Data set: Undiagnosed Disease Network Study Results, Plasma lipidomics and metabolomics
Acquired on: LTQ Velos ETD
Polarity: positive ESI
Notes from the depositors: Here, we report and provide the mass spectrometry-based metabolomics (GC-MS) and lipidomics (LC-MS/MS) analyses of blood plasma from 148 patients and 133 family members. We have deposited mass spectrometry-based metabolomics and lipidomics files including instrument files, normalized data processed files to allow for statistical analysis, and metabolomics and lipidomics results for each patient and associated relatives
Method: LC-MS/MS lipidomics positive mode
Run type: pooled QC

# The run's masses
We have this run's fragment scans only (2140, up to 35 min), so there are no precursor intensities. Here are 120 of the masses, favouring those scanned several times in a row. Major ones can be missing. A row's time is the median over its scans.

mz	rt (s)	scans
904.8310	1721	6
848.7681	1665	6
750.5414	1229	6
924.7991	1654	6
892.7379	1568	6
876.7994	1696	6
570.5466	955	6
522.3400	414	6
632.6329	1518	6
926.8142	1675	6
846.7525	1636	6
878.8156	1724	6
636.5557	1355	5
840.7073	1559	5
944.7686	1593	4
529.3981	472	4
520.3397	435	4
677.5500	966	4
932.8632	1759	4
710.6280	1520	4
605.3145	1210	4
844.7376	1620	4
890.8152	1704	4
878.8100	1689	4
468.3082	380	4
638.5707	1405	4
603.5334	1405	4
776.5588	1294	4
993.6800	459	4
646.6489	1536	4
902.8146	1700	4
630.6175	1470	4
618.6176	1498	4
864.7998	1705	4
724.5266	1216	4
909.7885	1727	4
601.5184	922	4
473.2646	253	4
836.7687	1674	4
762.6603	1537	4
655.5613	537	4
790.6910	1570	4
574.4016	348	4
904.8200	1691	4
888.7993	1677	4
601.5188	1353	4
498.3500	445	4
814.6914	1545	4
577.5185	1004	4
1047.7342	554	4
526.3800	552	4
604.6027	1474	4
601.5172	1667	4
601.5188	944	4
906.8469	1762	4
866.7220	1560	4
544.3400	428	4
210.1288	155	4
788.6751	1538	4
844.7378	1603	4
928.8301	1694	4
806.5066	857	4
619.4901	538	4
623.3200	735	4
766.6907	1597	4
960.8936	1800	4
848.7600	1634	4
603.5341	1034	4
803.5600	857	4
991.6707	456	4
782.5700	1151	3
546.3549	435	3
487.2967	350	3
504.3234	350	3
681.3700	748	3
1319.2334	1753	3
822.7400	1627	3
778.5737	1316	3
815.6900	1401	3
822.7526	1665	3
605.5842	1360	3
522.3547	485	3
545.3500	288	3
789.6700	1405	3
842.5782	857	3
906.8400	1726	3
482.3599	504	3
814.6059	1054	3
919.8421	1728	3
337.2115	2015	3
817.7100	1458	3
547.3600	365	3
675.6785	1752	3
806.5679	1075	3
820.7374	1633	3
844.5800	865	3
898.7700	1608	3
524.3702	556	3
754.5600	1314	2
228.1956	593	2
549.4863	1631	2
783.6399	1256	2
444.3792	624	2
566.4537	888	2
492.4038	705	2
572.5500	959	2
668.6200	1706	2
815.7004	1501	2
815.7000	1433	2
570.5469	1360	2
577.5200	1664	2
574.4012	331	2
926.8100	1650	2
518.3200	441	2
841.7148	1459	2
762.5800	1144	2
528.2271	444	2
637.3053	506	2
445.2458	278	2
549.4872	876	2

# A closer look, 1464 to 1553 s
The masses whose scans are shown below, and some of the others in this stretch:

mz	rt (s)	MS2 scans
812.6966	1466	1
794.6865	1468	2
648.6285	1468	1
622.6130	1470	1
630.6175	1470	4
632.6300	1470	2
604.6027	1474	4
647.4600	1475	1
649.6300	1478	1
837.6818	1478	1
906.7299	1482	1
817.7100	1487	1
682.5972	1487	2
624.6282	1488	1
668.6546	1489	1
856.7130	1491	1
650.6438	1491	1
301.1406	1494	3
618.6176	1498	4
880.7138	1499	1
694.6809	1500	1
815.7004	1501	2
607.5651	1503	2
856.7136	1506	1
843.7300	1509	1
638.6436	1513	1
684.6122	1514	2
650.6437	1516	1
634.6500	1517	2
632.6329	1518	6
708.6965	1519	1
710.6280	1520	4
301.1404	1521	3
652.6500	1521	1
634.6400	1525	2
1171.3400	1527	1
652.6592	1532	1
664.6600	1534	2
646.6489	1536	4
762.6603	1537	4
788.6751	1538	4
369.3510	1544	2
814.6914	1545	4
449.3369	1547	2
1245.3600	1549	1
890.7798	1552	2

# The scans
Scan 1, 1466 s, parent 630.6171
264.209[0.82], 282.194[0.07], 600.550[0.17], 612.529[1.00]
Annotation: Ion formula probably C42H80NO2+. A better scan would help confirm this. Some main peaks are unassigned, so the spectrum may be mixed.

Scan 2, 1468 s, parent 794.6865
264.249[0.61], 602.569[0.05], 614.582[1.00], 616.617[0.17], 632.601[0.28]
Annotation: C48H92NO7+; most likely C48H93NO8 as [M+H-H2O]+. No structure assigned. A better scan would help confirm this. Confidence 0.92.

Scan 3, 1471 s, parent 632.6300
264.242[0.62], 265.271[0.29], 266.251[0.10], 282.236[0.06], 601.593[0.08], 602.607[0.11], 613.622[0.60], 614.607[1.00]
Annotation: Composition C42H82NO2+; not identified further. A better scan would help confirm this. Some main peaks are unassigned, so the spectrum may be mixed.

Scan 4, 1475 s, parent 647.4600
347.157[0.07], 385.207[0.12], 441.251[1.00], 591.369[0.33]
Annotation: Ion formula probably C42H64O3P+. A better scan would help confirm this. Some main peaks are unassigned, so the spectrum may be mixed.

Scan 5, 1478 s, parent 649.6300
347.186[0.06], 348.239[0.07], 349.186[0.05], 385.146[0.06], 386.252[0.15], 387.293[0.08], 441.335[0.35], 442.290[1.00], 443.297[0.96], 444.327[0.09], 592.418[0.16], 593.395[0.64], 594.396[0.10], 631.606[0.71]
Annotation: Ion formula probably C42H82NO3+. What was isolated is the M+1 isotope of that ion.

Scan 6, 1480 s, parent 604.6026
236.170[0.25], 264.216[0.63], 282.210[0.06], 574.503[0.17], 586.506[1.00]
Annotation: Composition C40H78NO2+; not identified further. A better scan would help confirm this. Some main peaks are unassigned, so the spectrum may be mixed.

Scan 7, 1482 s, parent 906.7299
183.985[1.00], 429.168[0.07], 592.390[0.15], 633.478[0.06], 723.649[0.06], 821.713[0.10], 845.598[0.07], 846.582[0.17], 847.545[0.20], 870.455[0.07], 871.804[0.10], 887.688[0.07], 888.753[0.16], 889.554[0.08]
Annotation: Ion formula probably C54H101NO7P+. A better scan would help confirm this.

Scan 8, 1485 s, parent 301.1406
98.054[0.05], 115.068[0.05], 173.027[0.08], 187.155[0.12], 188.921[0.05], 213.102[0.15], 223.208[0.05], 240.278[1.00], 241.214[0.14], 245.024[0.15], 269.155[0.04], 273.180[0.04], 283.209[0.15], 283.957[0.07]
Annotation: Ion formula probably C16H22NaO4+. A better scan would help confirm this. Some main peaks are unassigned, so the spectrum may be mixed.

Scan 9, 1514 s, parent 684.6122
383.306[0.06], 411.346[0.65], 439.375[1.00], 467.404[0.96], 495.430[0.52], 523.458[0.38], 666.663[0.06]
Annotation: Composition C41H82NO6+; not identified further.

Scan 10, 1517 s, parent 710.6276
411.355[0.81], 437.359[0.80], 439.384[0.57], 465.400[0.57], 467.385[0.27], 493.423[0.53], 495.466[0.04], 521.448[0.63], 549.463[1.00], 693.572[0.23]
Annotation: Composition C43H84NO6+; not identified further.

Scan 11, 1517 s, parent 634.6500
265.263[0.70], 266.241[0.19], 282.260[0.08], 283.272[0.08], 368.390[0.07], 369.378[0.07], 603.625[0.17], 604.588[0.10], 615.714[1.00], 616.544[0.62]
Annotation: Ion formula probably C42H84NO2+. A better scan would help confirm this. Some main peaks are unassigned, so the spectrum may be mixed.

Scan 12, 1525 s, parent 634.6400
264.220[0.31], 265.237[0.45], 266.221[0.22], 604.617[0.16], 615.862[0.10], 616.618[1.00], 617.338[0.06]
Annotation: Likely the lipid Cer 42:1;O2 (C42H83NO3, [M+H-H2O]+). What was isolated is the M+2 isotope of that ion. Confidence 0.80.

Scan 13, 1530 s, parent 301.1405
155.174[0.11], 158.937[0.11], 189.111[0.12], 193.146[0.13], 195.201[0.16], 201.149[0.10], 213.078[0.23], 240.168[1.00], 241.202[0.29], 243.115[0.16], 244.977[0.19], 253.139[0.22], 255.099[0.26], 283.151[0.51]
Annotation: Ion formula probably C16H22NaO4+. A better scan would help confirm this. Some main peaks are unassigned, so the spectrum may be mixed.

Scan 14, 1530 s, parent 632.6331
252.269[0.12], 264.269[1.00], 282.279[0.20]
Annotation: Lipid: Cer 18:1;O2/24:0 (C42H83NO3, [M+H-H2O]+).
Fragment ions:
- m/z 252.269 C17H34N+
- m/z 264.269 C18H34N+
- m/z 282.279 C18H36NO+

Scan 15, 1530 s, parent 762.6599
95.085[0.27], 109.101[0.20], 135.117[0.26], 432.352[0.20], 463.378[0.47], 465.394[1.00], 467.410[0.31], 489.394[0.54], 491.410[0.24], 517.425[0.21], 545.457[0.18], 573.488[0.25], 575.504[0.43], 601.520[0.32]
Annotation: triacylglycerol; TG 44:3; C47H84O6; [M+NH4]+. Only the total of carbons and double bonds is known.
Fragment ions:
- m/z 95.085 C7H11+
- m/z 109.101 C8H13+
- m/z 135.117 C10H15+
- m/z 463.378 C29H51O4+
- m/z 465.394 C29H53O4+
- m/z 467.410 C29H55O4+
- m/z 489.394 C31H53O4+
- m/z 491.410 C31H55O4+
- m/z 517.425 C33H57O4+
- m/z 545.457 C35H61O4+
- m/z 573.488 C37H65O4+ (C10H23NO2 lost)
- m/z 575.504 C37H67O4+ (C10H21NO2 lost)
- m/z 601.520 C39H69O4+ (C8H19NO2 lost)

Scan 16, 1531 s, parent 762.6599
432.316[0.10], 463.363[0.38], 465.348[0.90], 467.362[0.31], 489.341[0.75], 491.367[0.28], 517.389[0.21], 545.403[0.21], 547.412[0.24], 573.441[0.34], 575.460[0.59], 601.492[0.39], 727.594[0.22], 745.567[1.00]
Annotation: Composition C47H88NO6+; not identified further. A better scan would help confirm this. Some main peaks are unassigned, so the spectrum may be mixed.

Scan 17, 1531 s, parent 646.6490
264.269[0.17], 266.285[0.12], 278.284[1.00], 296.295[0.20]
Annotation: Composition C43H84NO2+; not identified further. Confidence 0.99.
Fragment ions:
- m/z 264.269 C18H34N+
- m/z 266.285 C18H36N+
- m/z 278.284 C19H36N+
- m/z 296.295 C19H38NO+

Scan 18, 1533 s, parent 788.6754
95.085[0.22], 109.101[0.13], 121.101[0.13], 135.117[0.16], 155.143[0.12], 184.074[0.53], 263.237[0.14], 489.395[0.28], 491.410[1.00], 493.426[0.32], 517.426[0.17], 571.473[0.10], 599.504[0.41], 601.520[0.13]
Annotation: triacylglycerol; TG 46:4; C49H86O6; [M+NH4]+.
Fragment ions:
- m/z 95.085 C7H11+
- m/z 109.101 C8H13+
- m/z 121.101 C9H13+
- m/z 135.117 C10H15+
- m/z 155.143 C10H19O+
- m/z 263.237 C18H31O+
- m/z 489.395 C31H53O4+
- m/z 491.410 C31H55O4+
- m/z 493.426 C31H57O4+
- m/z 517.426 C33H57O4+
- m/z 571.473 C37H63O4+
- m/z 599.504 C39H67O4+ (C10H23NO2 lost)
- m/z 601.520 C39H69O4+ (C10H21NO2 lost)

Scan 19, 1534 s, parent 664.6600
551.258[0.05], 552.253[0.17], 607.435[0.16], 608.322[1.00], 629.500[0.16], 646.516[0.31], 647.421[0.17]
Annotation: Ion formula probably C43H86NO3+. A better scan would help confirm this. Some main peaks are unassigned, so the spectrum may be mixed.

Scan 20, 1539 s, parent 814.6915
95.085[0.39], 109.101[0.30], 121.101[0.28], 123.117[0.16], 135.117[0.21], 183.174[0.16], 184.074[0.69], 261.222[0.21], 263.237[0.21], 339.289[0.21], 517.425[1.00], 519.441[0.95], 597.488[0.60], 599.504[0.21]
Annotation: [M+NH4]+ of TG 48:5, C51H88O6 (rule-based lipid annotation). Sum composition; the individual chains are not resolved.
Fragment ions:
- m/z 95.085 C7H11+
- m/z 109.101 C8H13+
- m/z 121.101 C9H13+
- m/z 123.117 C9H15+
- m/z 135.117 C10H15+
- m/z 183.174 C12H23O+
- m/z 261.222 C18H29O+
- m/z 263.237 C18H31O+
- m/z 339.289 C21H39O3+
- m/z 517.425 C33H57O4+
- m/z 519.441 C33H59O4+
- m/z 597.488 C39H65O4+
- m/z 599.504 C39H67O4+

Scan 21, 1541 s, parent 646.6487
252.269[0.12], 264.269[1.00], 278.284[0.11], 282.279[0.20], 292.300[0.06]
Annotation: Cer 18:1;O2/25:0, C43H85NO3, [M+H-H2O]+; ceramide by its class-specific fragments. Double-bond positions are not determined.
Fragment ions:
- m/z 252.269 C17H34N+
- m/z 264.269 C18H34N+
- m/z 278.284 C19H36N+
- m/z 282.279 C18H36NO+
- m/z 292.300 C20H38N+

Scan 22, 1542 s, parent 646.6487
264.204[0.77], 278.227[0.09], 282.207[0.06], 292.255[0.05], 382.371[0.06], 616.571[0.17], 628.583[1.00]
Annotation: Composition C43H84NO2+; not identified further. A better scan would help confirm this. Some main peaks are unassigned, so the spectrum may be mixed.

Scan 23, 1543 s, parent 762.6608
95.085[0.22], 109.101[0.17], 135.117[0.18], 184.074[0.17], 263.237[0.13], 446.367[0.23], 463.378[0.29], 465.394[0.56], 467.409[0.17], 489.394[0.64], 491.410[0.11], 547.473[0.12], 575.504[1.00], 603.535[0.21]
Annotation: Lipid: TG 44:3 (C47H84O6, [M+NH4]+).
Fragment ions:
- m/z 95.085 C7H11+
- m/z 109.101 C8H13+
- m/z 135.117 C10H15+
- m/z 263.237 C18H31O+
- m/z 463.378 C29H51O4+
- m/z 465.394 C29H53O4+
- m/z 467.409 C29H55O4+
- m/z 489.394 C31H53O4+
- m/z 491.410 C31H55O4+
- m/z 547.473 C35H63O4+
- m/z 575.504 C37H67O4+ (C10H21NO2 lost)
- m/z 603.535 C39H71O4+ (C8H17NO2 lost)

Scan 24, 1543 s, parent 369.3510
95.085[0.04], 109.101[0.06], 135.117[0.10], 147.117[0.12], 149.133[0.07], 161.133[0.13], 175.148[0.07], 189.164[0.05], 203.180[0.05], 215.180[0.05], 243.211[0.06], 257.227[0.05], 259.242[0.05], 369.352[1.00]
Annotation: Composition C27H45+; not identified further. Confidence 1.00.
Fragment ions:
- m/z 95.085 C7H11+
- m/z 109.101 C8H13+
- m/z 135.117 C10H15+
- m/z 147.117 C11H15+
- m/z 149.133 C11H17+
- m/z 161.133 C12H17+
- m/z 175.148 C13H19+ (C14H26 lost)
- m/z 189.164 C14H21+ (C13H24 lost)
- m/z 203.180 C15H23+ (C12H22 lost)
- m/z 215.180 C16H23+ (C11H22 lost)
- m/z 243.211 C18H27+ (C9H18 lost)
- m/z 257.227 C19H29+ (C8H16 lost)
- m/z 259.242 C19H31+ (C8H14 lost)
- m/z 369.352 C27H45+ (precursor)

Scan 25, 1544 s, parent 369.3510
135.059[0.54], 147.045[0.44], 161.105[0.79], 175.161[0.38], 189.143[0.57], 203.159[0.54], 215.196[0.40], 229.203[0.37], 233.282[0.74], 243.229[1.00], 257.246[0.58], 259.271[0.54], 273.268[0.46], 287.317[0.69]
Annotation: Composition C27H45+; not identified further. A better scan would help confirm this. Some main peaks are unassigned, so the spectrum may be mixed.

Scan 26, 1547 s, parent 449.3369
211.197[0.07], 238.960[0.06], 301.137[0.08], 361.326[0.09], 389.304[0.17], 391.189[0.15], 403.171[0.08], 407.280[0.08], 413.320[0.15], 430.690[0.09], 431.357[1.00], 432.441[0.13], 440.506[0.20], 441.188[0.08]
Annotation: Ion formula probably C26H45N2O4+. A better scan would help confirm this. Some main peaks are unassigned, so the spectrum may be mixed.

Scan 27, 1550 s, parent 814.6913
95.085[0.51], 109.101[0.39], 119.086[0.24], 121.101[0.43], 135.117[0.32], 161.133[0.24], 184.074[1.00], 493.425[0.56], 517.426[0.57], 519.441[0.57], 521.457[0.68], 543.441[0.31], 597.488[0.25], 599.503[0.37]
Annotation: Lipid: TG 48:5 (C51H88O6, [M+NH4]+). Only the total of carbons and double bonds is known.
Fragment ions:
- m/z 95.085 C7H11+
- m/z 109.101 C8H13+
- m/z 119.086 C9H11+
- m/z 121.101 C9H13+
- m/z 135.117 C10H15+
- m/z 161.133 C12H17+
- m/z 493.425 C31H57O4+
- m/z 517.426 C33H57O4+
- m/z 519.441 C33H59O4+
- m/z 521.457 C33H61O4+
- m/z 543.441 C35H59O4+
- m/z 597.488 C39H65O4+
- m/z 599.503 C39H67O4+

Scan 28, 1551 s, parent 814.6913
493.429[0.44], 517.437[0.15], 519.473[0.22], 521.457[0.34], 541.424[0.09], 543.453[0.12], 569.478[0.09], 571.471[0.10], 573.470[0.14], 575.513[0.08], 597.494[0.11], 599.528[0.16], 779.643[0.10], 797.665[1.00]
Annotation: Composition C51H92NO6+; not identified further. Confidence 0.90.
Fragment ions:
- m/z 493.429 C34H55NO+•
- m/z 521.457 C33H61O4+
- m/z 541.424 C35H57O4+
- m/z 569.478 C34H65O6+
- m/z 571.471 C37H63O4+
- m/z 599.528 C39H69NO3+•
- m/z 797.665 C51H89O6+ (NH3 lost)

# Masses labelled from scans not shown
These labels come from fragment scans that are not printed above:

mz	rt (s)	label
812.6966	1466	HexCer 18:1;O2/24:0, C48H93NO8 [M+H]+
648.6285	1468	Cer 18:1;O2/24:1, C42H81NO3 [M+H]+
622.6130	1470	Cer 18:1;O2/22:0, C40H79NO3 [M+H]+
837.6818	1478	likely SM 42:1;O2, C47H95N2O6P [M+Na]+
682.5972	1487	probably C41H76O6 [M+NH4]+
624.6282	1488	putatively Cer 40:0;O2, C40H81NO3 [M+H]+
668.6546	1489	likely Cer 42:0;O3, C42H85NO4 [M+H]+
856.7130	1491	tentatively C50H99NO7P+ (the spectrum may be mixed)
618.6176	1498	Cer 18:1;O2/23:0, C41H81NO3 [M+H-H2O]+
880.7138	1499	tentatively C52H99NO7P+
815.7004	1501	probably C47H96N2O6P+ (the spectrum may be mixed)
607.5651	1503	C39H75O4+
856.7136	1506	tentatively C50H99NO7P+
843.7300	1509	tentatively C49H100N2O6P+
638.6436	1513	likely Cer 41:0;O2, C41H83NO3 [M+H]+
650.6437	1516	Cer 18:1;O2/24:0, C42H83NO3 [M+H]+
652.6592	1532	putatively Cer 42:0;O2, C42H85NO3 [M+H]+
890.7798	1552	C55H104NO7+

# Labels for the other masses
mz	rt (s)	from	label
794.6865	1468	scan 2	probably C48H93NO8 [M+H-H2O]+
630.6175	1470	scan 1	tentatively C42H80NO2+ (the spectrum may be mixed)
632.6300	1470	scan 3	probably C42H82NO2+ (the spectrum may be mixed)
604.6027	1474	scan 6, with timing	probably [M+H-H2O]+ of the molecule that gives 622.6130 (Cer 18:1;O2/22:0)
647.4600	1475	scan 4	tentatively C42H64O3P+ (the spectrum may be mixed)
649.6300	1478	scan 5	perhaps an isotope peak of C42H82NO3+
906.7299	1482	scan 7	tentatively C54H101NO7P+
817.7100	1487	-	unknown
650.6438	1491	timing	probably [M+H-H2O]+ of the molecule that gives 668.6546 (likely Cer 42:0;O3)
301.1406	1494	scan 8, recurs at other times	tentatively C16H22NaO4+ (the spectrum may be mixed) (perhaps background, or a peak's tail)
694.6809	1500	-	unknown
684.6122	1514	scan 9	probably C41H82NO6+
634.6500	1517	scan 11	tentatively C42H84NO2+ (the spectrum may be mixed)
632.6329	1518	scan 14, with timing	probably [M+H-H2O]+ of the molecule that gives 650.6437 (Cer 18:1;O2/24:0)
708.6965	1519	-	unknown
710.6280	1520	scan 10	probably C43H84NO6+
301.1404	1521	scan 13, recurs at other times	tentatively C16H22NaO4+ (the spectrum may be mixed) (perhaps background, or a peak's tail)
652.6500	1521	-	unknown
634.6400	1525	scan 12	perhaps an isotope peak of C42H82NO2+
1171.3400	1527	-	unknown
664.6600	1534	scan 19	tentatively C43H86NO3+ (the spectrum may be mixed)
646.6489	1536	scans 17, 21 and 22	Cer 18:1;O2/25:0, C43H85NO3 [M+H-H2O]+
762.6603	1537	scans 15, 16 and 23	TG 44:3, C47H84O6 [M+NH4]+
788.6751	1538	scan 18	TG 46:4, C49H86O6 [M+NH4]+
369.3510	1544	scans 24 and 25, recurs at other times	C27H45+ (perhaps background, or a peak's tail)
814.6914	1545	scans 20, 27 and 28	TG 48:5, C51H88O6 [M+NH4]+
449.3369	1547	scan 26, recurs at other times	tentatively C26H45N2O4+ (the spectrum may be mixed) (perhaps background, or a peak's tail)
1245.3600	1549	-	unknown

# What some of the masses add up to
- At 1470 s, 2 masses probably come from one molecule, Cer 18:1;O2/22:0 (C40H79NO3): 622.6130 [M+H]+ and 604.6027 [M+H-H2O]+.
- At 1489 s, 2 masses probably come from one molecule, likely Cer 42:0;O3 (C42H85NO4): 668.6546 [M+H]+ and 650.6438 [M+H-H2O]+.
- At 1516 s, 2 masses probably come from one molecule, Cer 18:1;O2/24:0 (C42H83NO3): 650.6437 [M+H]+ and 632.6329 [M+H-H2O]+.